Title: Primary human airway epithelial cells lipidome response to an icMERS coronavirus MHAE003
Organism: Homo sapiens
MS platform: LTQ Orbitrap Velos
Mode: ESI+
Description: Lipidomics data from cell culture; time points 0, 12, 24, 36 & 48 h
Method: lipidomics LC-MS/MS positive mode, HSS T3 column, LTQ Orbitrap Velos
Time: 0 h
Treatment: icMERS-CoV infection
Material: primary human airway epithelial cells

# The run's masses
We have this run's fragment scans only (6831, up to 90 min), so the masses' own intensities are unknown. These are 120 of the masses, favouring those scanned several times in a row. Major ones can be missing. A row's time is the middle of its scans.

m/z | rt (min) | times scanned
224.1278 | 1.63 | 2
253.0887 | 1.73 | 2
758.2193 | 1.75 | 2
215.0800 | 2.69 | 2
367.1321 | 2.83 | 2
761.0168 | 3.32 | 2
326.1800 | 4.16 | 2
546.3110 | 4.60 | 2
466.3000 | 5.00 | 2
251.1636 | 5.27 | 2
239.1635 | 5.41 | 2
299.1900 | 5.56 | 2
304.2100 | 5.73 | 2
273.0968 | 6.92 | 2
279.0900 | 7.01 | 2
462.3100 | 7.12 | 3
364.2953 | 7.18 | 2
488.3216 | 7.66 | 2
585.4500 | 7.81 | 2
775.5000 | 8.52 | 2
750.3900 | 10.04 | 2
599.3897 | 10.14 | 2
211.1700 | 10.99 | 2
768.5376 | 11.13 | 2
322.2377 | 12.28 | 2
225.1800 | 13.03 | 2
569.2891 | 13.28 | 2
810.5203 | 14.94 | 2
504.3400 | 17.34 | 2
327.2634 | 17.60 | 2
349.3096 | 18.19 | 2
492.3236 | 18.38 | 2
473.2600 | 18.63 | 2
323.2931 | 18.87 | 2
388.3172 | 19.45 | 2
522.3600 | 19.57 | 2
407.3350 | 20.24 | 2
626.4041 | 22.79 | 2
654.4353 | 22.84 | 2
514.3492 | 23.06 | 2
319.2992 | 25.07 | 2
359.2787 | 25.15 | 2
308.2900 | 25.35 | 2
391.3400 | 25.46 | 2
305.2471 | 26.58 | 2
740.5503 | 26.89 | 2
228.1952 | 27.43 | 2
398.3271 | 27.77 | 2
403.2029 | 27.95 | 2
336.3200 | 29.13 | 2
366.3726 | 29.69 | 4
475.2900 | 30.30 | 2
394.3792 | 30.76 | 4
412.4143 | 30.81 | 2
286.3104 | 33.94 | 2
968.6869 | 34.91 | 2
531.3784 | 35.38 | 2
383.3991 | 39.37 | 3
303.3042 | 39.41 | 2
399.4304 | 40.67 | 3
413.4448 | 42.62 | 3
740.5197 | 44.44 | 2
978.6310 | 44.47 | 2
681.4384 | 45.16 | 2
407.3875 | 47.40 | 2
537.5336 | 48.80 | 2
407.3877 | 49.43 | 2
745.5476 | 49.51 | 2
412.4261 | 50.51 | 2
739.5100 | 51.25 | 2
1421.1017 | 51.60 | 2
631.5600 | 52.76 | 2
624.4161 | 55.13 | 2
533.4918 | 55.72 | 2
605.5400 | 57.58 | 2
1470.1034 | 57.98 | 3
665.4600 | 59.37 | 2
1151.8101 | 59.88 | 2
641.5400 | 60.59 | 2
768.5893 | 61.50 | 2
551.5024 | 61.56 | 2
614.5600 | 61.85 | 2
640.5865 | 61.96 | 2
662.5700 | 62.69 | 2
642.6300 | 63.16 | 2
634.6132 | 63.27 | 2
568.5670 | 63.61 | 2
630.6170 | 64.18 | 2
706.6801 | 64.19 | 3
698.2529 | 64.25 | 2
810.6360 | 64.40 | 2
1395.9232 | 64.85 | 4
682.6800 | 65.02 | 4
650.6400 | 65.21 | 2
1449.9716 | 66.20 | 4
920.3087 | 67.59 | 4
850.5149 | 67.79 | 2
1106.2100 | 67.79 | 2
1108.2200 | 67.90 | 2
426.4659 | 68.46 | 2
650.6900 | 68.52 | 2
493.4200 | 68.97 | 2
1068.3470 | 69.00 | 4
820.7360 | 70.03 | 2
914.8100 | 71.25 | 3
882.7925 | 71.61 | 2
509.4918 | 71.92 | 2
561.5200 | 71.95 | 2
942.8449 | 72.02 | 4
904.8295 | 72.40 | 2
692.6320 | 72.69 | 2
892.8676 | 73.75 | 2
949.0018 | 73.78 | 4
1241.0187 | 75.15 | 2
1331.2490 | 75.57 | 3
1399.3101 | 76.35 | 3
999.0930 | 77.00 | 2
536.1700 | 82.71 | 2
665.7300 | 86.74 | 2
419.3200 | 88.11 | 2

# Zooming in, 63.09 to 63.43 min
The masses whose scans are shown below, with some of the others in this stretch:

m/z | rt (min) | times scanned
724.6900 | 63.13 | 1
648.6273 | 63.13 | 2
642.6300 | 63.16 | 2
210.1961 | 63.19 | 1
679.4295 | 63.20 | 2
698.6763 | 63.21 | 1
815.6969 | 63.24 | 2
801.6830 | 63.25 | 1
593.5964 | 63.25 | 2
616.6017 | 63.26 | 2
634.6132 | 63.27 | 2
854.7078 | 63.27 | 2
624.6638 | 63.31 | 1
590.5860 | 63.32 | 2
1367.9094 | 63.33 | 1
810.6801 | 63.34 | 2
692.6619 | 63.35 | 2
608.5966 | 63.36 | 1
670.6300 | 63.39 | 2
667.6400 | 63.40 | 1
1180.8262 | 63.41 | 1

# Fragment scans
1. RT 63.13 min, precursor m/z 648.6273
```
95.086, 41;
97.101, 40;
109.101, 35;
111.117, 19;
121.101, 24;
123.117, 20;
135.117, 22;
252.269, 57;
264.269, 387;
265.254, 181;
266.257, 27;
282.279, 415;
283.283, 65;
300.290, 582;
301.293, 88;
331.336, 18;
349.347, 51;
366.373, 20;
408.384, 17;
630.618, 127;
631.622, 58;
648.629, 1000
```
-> ceramide; Cer 18:1;O2/24:1; C42H81NO3; [M+H]+.
Annotated peaks:
  95.086 C7H11+
  97.101 C7H13+
  109.101 C8H13+
  121.101 C9H13+
  252.269 C17H34N+
  264.269 C18H34N+
  265.254 C18H33O+
  282.279 C18H36NO+
  300.290 C18H38NO2+
  349.347 C24H45O+
  630.618 C42H80NO2+ (loss of H2O)
  648.629 C42H82NO3+ (precursor)

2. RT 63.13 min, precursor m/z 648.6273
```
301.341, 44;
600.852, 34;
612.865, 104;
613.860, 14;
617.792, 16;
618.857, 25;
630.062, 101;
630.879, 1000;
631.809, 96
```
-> Reads as inorganic or metal-containing ion.

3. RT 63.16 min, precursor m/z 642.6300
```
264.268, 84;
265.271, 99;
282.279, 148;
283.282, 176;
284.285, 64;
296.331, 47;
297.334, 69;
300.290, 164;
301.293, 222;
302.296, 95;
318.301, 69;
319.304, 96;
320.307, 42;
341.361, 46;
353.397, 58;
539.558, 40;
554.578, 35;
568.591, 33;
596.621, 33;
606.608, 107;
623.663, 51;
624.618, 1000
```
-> Ranked ion formulas (unconfirmed): C40H85NO2P+, score 0.09. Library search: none.

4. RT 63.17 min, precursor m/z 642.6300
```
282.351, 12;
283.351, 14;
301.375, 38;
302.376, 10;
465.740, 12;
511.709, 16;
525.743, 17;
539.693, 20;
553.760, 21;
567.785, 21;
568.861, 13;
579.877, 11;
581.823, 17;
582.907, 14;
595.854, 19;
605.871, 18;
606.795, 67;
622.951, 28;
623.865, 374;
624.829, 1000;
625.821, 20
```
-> Ion formula probably C40H82NO4+. What was isolated is the M+2 isotope of that ion.

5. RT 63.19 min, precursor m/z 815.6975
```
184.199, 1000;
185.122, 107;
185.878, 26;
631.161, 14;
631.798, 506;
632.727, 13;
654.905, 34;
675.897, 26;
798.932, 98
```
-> Ion formula probably C47H96N2O6P+. A better scan would help confirm this. Some main peaks are unassigned, so the spectrum may be mixed.

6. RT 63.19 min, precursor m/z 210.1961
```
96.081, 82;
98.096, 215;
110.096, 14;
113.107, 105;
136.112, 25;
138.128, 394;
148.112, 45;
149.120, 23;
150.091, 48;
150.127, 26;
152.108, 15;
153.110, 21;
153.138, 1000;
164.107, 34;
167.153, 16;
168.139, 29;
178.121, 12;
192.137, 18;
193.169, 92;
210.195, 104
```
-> C12H24N3+; most likely C12H23N3 as [M+H]+. No structure assigned.
Annotated peaks:
  96.081 C6H10N+ (loss of C6H14N2)
  98.096 C6H12N+ (loss of C6H12N2)
  113.107 C6H13N2+ (loss of C6H11N)
  138.128 C9H16N+ (loss of C3H8N2)
  153.138 C9H17N2+ (loss of C3H7N)
  193.169 C12H21N2+ (loss of NH3)
  210.195 C12H24N3+ (precursor)

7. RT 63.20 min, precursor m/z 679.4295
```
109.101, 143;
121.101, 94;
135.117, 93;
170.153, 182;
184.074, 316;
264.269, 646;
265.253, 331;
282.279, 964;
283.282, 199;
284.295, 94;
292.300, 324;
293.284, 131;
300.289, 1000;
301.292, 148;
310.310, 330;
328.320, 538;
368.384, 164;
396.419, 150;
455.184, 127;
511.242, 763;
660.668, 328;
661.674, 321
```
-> By mass alone: 135.117 C10H15+, 121.101 C9H13+, 109.101 C8H13+. No confident formula. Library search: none.

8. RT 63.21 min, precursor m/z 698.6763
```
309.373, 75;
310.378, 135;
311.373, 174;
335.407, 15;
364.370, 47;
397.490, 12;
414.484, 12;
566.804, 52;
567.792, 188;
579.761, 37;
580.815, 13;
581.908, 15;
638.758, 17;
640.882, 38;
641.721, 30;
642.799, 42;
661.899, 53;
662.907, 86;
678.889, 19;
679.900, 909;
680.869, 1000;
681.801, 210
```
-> Reads as inorganic or metal-containing ion.

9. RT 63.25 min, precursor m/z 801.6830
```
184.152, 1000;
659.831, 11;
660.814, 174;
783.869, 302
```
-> Ion formula probably C46H94N2O6P+. Some main peaks are unassigned, so the spectrum may be mixed.

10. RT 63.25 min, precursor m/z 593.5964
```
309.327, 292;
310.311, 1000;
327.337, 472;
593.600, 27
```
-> [M+H]+ of C38H76N2O2; probably CCCCCCCCCCCCCCCCCC(=O)NCCNC(=O)CCCCCCCCCCCCCCCCC or a near isomer. Class: Fatty Acyls.
Annotated peaks:
  309.327 C20H41N2+
  310.311 C20H40NO+
  327.337 C20H43N2O+
  593.600 C38H77N2O2+ (precursor)

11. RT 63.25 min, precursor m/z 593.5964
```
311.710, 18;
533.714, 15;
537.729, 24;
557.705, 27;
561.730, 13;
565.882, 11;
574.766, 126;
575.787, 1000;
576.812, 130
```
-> Ion formula C38H77N2O2+; adduct and structure open. A better scan would help confirm this.

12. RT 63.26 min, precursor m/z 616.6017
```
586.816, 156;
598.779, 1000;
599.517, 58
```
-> Ion formula C41H78NO2+; adduct and structure open. A better scan would help confirm this. Some main peaks are unassigned, so the spectrum may be mixed.

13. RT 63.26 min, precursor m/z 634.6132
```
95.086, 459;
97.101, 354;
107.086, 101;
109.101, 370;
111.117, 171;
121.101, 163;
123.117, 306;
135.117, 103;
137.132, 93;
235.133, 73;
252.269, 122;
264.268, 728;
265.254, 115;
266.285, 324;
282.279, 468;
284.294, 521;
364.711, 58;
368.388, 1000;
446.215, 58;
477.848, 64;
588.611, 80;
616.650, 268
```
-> Fragments are those of a ceramide. Mass fits Cer 18:1;O2/23:1, C41H79NO3, as [M+H]+.
Annotated peaks:
  95.086 C7H11+
  97.101 C7H13+
  107.086 C8H11+
  109.101 C8H13+
  111.117 C8H15+
  121.101 C9H13+
  123.117 C9H15+
  135.117 C10H15+
  137.132 C10H17+
  252.269 C17H34N+
  264.268 C18H34N+
  265.254 C18H33O+
  266.285 C18H36N+
  282.279 C18H36NO+
  284.294 C18H38NO+
  368.388 C24H50NO+

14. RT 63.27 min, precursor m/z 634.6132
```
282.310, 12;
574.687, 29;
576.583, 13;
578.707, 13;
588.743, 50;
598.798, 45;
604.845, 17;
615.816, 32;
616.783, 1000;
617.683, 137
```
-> Reads as inorganic or metal-containing ion.

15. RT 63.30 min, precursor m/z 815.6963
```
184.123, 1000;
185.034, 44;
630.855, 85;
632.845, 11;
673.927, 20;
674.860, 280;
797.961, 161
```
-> Ion formula probably C47H96N2O6P+.

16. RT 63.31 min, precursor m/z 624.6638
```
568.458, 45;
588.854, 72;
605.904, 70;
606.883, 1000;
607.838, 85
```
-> Ion formula probably C41H86NO2+. A better scan would help confirm this.

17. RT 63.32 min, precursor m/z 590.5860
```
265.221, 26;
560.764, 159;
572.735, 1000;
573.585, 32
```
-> Ion formula C39H76NO2+; adduct and structure open. A better scan would help confirm this. Some main peaks are unassigned, so the spectrum may be mixed.

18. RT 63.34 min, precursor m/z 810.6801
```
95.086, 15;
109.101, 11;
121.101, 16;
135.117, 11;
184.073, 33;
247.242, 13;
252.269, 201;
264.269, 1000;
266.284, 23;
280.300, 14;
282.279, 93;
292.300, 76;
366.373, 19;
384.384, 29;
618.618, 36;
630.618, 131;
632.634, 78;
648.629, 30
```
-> Level 3: HexCer 18:1;O2/24:1 | C48H91NO8 | [M+H]+.
Annotated peaks:
  252.269 C17H34N+
  264.269 C18H34N+
  282.279 C18H36NO+
  292.300 C20H38N+
  630.618 C42H80NO2+ (loss of C6H12O6)
  632.634 C42H82NO2+ (loss of C6H10O6)

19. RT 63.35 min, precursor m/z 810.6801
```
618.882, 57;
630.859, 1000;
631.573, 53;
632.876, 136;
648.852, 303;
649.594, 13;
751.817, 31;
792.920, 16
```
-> Ion formula probably C48H92NO8+. Some main peaks are unassigned, so the spectrum may be mixed.

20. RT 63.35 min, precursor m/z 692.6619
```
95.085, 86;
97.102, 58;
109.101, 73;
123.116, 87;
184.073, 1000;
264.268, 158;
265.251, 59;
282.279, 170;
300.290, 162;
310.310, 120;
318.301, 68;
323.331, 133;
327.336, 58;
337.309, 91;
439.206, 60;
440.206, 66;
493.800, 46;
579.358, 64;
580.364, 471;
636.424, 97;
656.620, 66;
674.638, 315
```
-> Reads as inorganic or metal-containing ion. A better scan would help confirm this.

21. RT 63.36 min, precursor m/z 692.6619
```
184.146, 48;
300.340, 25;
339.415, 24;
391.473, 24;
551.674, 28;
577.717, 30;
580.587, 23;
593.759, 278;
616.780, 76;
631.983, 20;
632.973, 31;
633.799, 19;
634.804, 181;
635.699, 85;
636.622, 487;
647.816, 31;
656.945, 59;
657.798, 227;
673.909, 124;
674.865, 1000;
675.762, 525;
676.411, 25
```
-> Reads as inorganic or metal-containing ion.

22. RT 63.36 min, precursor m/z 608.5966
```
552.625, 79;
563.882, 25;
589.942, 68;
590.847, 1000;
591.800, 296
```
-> Ion formula C39H78NO3+; adduct and structure open. A better scan would help confirm this.

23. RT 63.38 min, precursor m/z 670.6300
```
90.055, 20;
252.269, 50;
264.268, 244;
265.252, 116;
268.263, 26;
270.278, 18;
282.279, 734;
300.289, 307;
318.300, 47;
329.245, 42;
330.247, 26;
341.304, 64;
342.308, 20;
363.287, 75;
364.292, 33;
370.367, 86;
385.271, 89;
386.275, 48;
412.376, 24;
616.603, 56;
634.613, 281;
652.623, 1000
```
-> C41H84NO5+; most likely C41H83NO5 as [M+H]+. No structure assigned.
Annotated peaks:
  252.269 C17H34N+
  264.268 C18H34N+
  265.252 C18H33O+
  282.279 C18H36NO+
  300.289 C18H38NO2+
  318.300 C18H40NO3+
  341.304 C21H41O3+
  370.367 C23H48NO2+
  616.603 C41H78NO2+ (loss of 3 H2O)
  634.613 C41H80NO3+ (loss of 2 H2O)
  652.623 C41H82NO4+ (loss of H2O)

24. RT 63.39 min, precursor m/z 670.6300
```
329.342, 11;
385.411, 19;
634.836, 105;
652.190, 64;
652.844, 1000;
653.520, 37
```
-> Reads as inorganic or metal-containing ion.

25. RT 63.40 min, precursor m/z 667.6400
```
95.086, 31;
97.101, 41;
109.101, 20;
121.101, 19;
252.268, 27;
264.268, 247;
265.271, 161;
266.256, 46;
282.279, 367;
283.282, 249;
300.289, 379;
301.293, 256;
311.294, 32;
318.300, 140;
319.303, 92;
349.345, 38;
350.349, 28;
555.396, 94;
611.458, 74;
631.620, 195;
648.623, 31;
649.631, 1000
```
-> Losses from the precursor: H2O to 649.631, 2 H2O to 631.620. No confident formula. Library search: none.

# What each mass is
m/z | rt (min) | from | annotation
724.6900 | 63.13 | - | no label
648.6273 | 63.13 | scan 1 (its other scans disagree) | Cer 18:1;O2/24:1, C42H81NO3 [M+H]+
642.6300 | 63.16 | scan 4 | perhaps an isotope peak of C40H82NO4+
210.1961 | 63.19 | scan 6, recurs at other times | probably C12H23N3 [M+H]+ (perhaps background, or a peak's tail)
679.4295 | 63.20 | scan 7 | no label
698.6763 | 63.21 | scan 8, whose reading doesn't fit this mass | no label
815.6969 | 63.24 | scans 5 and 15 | tentatively C47H96N2O6P+ (the spectrum may be mixed)
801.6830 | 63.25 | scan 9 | tentatively C46H94N2O6P+ (the spectrum may be mixed)
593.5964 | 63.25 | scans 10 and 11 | likely CCCCCCCCCCCCCCCCCC(=O)NCCNC(=O)CCCCCCCCCCCCCCCCC or an isomer, C38H76N2O2 [M+H]+, usually a lab contaminant
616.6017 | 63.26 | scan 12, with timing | probably [M+H-H2O]+ of the molecule that gives 634.6132 (Cer 18:1;O2/23:1)
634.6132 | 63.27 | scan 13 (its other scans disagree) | Cer 18:1;O2/23:1, C41H79NO3 [M+H]+
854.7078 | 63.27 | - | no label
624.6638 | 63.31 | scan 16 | tentatively C41H86NO2+
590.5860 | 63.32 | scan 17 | probably C39H76NO2+ (the spectrum may be mixed)
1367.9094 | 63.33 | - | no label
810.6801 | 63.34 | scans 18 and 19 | HexCer 18:1;O2/24:1, C48H91NO8 [M+H]+
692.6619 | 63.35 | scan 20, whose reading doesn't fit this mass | no label
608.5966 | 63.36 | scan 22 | probably C39H78NO3+
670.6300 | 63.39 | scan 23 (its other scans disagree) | probably C41H83NO5 [M+H]+
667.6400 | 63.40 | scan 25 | no label
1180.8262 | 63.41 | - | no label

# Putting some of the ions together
- At 63.27 min, 2 masses probably come from one molecule, Cer 18:1;O2/23:1 (C41H79NO3): 634.6132 [M+H]+ and 616.6017 [M+H-H2O]+.